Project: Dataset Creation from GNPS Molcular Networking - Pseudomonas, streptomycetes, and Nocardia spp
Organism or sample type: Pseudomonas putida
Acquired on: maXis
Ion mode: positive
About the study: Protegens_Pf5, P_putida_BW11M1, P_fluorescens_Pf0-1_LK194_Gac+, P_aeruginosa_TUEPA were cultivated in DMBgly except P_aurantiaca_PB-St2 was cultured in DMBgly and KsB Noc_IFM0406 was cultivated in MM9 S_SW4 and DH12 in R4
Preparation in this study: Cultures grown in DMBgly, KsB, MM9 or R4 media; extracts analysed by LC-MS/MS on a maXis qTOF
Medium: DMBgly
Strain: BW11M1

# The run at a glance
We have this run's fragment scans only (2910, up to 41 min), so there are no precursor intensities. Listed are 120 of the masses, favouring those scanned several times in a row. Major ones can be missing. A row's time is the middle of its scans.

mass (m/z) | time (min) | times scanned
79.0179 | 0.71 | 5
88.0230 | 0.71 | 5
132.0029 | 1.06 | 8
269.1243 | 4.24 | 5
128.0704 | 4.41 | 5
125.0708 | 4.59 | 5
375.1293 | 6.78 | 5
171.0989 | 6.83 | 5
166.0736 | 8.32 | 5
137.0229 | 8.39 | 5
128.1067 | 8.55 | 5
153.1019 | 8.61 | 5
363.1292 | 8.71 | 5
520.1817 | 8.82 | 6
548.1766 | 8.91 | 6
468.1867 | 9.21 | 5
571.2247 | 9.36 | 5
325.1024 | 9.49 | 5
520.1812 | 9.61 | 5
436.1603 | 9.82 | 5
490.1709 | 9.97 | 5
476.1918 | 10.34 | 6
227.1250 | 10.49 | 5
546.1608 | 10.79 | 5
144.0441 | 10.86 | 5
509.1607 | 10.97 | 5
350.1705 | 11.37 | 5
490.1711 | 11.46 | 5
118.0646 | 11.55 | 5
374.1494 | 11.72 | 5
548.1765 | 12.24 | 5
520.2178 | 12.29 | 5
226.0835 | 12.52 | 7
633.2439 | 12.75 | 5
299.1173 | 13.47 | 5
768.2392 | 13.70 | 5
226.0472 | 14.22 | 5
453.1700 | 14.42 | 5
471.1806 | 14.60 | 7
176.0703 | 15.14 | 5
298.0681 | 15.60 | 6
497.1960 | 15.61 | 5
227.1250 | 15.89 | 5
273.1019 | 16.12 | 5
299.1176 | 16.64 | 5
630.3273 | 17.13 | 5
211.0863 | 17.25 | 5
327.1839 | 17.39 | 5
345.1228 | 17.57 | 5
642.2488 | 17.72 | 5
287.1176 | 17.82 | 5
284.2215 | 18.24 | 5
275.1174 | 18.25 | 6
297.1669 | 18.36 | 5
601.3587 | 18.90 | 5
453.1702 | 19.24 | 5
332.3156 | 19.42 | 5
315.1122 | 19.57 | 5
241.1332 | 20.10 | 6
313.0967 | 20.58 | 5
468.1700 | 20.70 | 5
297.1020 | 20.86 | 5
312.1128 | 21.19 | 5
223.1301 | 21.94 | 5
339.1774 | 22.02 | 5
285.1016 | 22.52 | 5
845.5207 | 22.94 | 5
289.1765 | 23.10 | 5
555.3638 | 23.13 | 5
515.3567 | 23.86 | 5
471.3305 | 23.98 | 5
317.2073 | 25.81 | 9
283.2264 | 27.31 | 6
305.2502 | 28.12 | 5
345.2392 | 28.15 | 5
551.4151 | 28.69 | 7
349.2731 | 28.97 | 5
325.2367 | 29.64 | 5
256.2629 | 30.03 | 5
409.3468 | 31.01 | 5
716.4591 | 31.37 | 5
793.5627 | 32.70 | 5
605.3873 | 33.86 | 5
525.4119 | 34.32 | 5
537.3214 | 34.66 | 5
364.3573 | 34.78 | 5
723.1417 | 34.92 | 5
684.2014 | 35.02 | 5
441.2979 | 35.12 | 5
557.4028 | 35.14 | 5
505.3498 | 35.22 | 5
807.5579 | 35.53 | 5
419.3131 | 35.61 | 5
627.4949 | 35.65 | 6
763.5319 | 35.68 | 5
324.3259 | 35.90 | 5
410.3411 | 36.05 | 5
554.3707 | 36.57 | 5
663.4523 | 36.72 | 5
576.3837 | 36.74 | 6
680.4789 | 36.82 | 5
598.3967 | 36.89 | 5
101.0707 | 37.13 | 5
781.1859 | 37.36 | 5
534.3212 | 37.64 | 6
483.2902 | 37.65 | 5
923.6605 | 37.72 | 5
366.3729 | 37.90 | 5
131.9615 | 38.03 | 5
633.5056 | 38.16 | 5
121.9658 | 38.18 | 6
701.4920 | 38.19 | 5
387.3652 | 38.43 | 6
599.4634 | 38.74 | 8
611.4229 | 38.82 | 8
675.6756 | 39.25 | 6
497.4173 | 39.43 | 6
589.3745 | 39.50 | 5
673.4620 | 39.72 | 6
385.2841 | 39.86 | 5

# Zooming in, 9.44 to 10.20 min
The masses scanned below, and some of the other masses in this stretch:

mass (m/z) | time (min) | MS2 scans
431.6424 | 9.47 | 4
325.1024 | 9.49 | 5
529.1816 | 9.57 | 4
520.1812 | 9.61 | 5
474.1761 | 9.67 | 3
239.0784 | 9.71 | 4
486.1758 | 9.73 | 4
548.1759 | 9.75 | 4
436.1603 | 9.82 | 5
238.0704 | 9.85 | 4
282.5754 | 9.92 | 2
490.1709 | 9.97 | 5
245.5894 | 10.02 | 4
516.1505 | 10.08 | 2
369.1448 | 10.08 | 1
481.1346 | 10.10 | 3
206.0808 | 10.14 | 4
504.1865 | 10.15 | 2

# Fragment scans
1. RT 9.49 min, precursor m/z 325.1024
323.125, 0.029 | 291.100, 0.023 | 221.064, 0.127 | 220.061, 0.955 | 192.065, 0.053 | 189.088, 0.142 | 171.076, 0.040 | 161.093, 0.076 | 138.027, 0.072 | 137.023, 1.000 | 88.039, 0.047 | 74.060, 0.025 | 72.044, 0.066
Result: Ion C14H17N2O7+, likely [M+H]+ of C14H16N2O7; structure open. Estimated probability 0.87.
Peaks:
- 72.044: C3H6NO+
- 88.039: C3H6NO2+
- 137.023: C7H5O3+
- 161.093: C6H13N2O3+
- 189.088: C7H13N2O4+
- 192.065: C10H10NO3+
- 220.061: C11H10NO4+

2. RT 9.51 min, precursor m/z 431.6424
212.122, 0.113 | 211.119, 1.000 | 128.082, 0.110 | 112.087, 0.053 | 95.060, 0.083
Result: By mass alone: 128.082 C5H10N3O+, 112.087 C5H10N3+, 95.060 C5H7N2+.

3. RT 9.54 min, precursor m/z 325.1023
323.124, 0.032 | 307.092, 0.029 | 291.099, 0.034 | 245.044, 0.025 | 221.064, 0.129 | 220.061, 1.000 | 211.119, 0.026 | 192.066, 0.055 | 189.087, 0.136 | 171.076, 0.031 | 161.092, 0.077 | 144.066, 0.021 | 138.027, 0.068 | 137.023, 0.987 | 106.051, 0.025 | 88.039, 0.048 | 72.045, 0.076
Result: Ion C14H17N2O7+, likely [M+H]+ of C14H16N2O7; structure open. Estimated probability 0.87.
Peaks:
- 72.045: C3H6NO+
- 88.039: C3H6NO2+
- 137.023: C7H5O3+
- 161.092: C6H13N2O3+
- 189.087: C7H13N2O4+
- 192.066: C10H10NO3+
- 220.061: C11H10NO4+

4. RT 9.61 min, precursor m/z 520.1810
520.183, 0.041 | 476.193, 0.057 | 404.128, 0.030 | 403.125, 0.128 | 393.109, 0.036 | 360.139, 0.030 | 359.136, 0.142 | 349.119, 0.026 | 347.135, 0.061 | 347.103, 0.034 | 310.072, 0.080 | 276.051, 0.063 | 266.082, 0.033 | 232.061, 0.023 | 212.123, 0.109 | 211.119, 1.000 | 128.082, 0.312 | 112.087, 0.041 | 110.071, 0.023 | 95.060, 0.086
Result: By mass alone: 128.082 C5H10N3O+, 95.060 C5H7N2+. Tentative formulas, best first: C26H26N5O7+ 0.26.

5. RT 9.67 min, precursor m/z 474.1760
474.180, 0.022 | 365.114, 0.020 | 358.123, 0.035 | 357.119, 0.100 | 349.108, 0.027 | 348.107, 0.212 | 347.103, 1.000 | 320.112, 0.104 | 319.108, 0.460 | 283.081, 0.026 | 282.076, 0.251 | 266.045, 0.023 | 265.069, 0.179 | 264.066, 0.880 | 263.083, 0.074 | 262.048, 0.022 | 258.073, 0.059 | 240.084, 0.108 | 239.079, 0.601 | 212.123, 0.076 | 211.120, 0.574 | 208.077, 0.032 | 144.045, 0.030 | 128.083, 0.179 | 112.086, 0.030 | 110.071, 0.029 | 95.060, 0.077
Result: Ion C25H24N5O5+, likely [M+H]+ of C25H23N5O5; structure open. Estimated probability 0.72.
Peaks:
- 95.060: C5H7N2+
- 128.083: C5H10N3O+
- 211.120: C9H15N4O2+
- 239.079: C11H13NO5+•
- 263.083: C16H11N2O2+
- 264.066: C16H10NO3+
- 282.076: C16H12NO4+
- 319.108: C19H15N2O3+
- 347.103: C20H15N2O4+
- 357.119: C17H17N4O5+
- 474.180: C25H24N5O5+ (precursor)

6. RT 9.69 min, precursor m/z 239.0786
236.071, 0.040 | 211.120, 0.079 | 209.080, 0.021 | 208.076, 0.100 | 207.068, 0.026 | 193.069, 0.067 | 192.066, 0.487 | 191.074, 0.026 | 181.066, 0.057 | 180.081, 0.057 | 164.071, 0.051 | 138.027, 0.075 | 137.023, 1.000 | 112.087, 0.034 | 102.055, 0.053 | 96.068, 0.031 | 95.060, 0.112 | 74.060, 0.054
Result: Ion C12H12N2NaO2+, likely [M+Na]+ of C12H12N2O2; structure open. This ion alone may not settle the call. Estimated probability 0.92.
Peaks:
- 74.060: C3H8NO+
- 95.060: C5H7N2+
- 102.055: C4H8NO2+
- 164.071: C9H10NO2+
- 192.066: C11H9N2Na+•

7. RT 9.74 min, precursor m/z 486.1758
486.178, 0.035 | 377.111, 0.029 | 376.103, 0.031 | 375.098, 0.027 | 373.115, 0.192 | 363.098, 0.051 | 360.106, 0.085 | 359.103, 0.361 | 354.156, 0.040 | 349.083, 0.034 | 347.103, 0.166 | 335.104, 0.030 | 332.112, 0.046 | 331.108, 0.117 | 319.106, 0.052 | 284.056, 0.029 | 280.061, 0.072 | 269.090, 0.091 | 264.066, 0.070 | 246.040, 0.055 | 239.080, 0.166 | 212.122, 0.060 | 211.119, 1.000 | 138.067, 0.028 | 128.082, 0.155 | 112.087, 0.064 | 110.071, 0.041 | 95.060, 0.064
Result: By mass alone: 128.082 C5H10N3O+, 112.087 C5H10N3+, 95.060 C5H7N2+.

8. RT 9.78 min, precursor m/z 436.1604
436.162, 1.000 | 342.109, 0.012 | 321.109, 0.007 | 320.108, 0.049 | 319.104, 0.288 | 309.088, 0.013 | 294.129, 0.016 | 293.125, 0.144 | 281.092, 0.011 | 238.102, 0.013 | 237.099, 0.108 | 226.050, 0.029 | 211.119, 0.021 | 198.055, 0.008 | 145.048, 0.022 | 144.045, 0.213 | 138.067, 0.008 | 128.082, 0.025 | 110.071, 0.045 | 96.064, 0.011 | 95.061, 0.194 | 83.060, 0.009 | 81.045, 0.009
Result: Ion C22H22N5O5+, likely [M+H]+ of C22H21N5O5; structure open. Estimated probability 0.94.
Peaks:
- 95.061: C5H7N2+
- 110.071: C5H8N3+
- 128.082: C5H10N3O+
- 144.045: C9H6NO+
- 211.119: C9H15N4O2+
- 226.050: C13H8NO3+
- 237.099: C10H13N4O3+
- 293.125: C13H17N4O4+
- 309.088: C17H13N2O4+
- 319.104: C14H15N4O5+
- 342.109: C17H16N3O5+
- 436.162: C22H22N5O5+ (precursor)

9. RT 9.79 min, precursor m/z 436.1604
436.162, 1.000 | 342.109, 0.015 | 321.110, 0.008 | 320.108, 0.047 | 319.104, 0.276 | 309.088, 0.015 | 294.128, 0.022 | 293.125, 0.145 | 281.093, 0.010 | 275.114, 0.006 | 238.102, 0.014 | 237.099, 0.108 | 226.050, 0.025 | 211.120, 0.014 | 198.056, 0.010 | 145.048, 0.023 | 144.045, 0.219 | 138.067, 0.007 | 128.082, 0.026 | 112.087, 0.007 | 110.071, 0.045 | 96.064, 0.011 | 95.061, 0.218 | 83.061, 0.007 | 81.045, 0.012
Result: Ion C22H22N5O5+, likely [M+H]+ of C22H21N5O5; structure open. Estimated probability 0.94.
Peaks:
- 81.045: C4H5N2+
- 95.061: C5H7N2+
- 110.071: C5H8N3+
- 128.082: C5H10N3O+
- 144.045: C9H6NO+
- 211.120: C9H15N4O2+
- 226.050: C13H8NO3+
- 237.099: C10H13N4O3+
- 293.125: C13H17N4O4+
- 309.088: C17H13N2O4+
- 319.104: C14H15N4O5+
- 342.109: C17H16N3O5+
- 436.162: C22H22N5O5+ (precursor)

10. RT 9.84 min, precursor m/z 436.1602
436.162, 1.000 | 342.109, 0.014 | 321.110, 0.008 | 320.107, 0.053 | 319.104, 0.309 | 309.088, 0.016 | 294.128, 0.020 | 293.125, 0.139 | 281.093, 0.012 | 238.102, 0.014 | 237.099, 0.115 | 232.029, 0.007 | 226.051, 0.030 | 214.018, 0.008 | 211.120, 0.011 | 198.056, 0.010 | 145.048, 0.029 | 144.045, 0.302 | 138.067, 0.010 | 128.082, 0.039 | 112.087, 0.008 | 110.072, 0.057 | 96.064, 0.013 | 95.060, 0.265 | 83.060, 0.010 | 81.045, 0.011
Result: Ion C22H22N5O5+, likely [M+H]+ of C22H21N5O5; structure open. Estimated probability 0.94.
Peaks:
- 95.060: C5H7N2+
- 110.072: C5H8N3+
- 128.082: C5H10N3O+
- 144.045: C9H6NO+
- 226.051: C13H8NO3+
- 237.099: C10H13N4O3+
- 293.125: C13H17N4O4+
- 309.088: C17H13N2O4+
- 319.104: C14H15N4O5+
- 342.109: C17H16N3O5+
- 436.162: C22H22N5O5+ (precursor)

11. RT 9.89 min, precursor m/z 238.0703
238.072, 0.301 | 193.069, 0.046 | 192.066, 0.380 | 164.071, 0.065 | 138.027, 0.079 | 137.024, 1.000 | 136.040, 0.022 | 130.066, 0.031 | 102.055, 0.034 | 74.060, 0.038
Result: Ion C11H12NO5+, likely [M+H]+ of C11H11NO5; structure open. Estimated probability 0.98. Class: Carboxylic acids and derivatives.
Peaks:
- 137.024: C7H5O3+
- 164.071: C9H10NO2+
- 192.066: C10H10NO3+
- 238.072: C11H12NO5+ (precursor)
Possible structures for C11H11NO5 [M+H]+ (probability):
- 0.19 CC1OC(c2cccc(O)c2O)=NC1C(=O)O
- 0.81 not listed

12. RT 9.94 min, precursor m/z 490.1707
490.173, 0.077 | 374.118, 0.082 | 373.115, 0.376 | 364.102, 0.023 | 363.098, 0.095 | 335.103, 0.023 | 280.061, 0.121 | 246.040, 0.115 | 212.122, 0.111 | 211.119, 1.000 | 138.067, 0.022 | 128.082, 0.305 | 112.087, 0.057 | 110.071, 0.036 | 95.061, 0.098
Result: Ion C25H24N5O6+, likely [M+H]+ of C25H23N5O6; structure open. Estimated probability 0.89.
Peaks:
- 95.061: C5H7N2+
- 112.087: C5H10N3+
- 128.082: C5H10N3O+
- 211.119: C9H15N4O2+
- 246.040: C12H8NO5+
- 280.061: C16H10NO4+
- 363.098: C20H15N2O5+
- 373.115: C17H17N4O6+
- 490.173: C25H24N5O6+ (precursor)

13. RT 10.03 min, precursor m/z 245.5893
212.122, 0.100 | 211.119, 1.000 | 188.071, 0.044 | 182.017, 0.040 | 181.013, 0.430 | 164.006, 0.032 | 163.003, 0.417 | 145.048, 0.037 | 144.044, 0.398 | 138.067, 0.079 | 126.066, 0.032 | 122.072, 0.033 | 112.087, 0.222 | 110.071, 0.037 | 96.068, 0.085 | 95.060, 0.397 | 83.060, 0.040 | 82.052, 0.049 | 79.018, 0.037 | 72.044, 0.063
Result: Not annotated.

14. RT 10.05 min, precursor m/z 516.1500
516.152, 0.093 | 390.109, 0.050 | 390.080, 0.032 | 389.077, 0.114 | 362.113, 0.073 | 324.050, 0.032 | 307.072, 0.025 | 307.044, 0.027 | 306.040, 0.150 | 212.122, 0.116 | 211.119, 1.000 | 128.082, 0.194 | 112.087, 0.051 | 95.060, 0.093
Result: By mass alone: 128.082 C5H10N3O+, 112.087 C5H10N3+, 95.060 C5H7N2+.

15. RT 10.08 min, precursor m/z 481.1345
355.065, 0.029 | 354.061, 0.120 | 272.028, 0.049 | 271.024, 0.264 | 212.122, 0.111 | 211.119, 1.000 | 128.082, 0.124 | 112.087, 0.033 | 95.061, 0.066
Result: By mass alone: 128.082 C5H10N3O+, 95.061 C5H7N2+.

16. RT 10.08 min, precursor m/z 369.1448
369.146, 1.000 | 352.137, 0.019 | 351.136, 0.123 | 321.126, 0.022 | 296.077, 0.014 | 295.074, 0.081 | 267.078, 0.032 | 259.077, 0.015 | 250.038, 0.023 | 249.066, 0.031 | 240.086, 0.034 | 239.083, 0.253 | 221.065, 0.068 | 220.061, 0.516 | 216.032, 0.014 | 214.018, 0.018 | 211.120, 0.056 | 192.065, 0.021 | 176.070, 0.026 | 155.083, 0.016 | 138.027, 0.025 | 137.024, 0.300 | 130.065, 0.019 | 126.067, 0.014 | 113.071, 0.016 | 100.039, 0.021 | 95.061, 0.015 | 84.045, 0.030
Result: Mass differences fit H2O to 351.136. By mass alone: 84.045 C4H6NO+.

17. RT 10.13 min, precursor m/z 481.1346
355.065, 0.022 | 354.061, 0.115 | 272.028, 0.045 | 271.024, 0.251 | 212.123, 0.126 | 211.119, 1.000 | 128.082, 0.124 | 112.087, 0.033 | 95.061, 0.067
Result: By mass alone: 128.082 C5H10N3O+, 95.061 C5H7N2+.

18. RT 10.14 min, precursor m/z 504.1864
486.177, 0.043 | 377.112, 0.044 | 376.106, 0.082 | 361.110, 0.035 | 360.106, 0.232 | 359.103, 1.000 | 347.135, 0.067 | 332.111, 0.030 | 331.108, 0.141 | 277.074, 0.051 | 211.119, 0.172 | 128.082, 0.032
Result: Best ion formula, uncertain: C26H26N5O6+. Estimated probability 0.68.
Peaks:
- 211.119: C9H15N4O2+
- 331.108: C20H15N2O3+
- 347.135: C16H19N4O5+
- 359.103: C21H15N2O4+
- 486.177: C26H24N5O5+

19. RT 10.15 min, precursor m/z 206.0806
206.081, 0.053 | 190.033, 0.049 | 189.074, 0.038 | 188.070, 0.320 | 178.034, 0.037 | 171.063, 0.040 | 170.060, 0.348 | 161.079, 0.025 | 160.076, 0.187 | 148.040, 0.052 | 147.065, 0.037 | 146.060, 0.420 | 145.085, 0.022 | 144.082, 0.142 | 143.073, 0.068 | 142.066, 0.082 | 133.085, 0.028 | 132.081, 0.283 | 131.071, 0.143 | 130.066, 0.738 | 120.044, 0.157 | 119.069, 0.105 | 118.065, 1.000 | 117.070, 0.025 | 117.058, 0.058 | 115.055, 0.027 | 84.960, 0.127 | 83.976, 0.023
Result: Level 2: Indolelactic acid | C11H11NO3 | [M+H]+ | C(=O)(O)C(O)Cc1c[nH]c2ccccc12.
Peaks:
- 115.055: C9H7+
- 118.065: C8H8N+ from *c1c[nH]c2ccccc12
- 130.066: C9H8N+ indolylmethyl (quinolinium)
- 132.081: C9H10N+ from *Cc1c[nH]c2ccccc12
- 142.066: C10H8N+
- 144.082: C10H10N+
- 146.060: C9H8NO+
- 160.076: C10H10NO+
- 170.060: C11H8NO+
- 188.070: C11H10NO2+
- 206.081: C11H12NO3+ (precursor)

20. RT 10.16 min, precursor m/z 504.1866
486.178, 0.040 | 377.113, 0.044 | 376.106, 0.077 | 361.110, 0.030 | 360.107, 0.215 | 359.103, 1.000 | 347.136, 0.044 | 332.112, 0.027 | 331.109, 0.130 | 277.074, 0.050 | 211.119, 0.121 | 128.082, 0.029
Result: Best ion formula, uncertain: C26H26N5O6+. Estimated probability 0.68.
Peaks:
- 211.119: C9H15N4O2+
- 331.109: C20H15N2O3+
- 347.136: C16H19N4O5+
- 359.103: C21H15N2O4+
- 486.178: C26H24N5O5+

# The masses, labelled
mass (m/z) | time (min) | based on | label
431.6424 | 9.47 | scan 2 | unassigned
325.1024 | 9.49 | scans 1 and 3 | probably C14H16N2O7 [M+H]+
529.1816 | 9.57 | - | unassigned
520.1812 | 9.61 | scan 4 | unassigned
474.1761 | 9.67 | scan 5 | probably C25H23N5O5 [M+H]+
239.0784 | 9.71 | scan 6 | probably C12H12N2O2 [M+Na]+
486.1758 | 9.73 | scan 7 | unassigned
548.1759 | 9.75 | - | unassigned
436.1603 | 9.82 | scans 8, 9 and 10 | probably C22H21N5O5 [M+H]+
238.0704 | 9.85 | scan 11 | probably C11H11NO5 [M+H]+
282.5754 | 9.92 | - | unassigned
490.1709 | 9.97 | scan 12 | probably C25H23N5O6 [M+H]+
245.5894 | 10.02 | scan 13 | unassigned
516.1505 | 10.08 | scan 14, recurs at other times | unassigned (perhaps background, or a peak's tail)
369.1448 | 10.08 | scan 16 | unassigned
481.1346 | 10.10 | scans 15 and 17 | unassigned
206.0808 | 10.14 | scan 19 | putatively Indolelactic acid, C11H11NO3 [M+H]+
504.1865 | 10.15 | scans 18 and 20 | tentatively C26H26N5O6+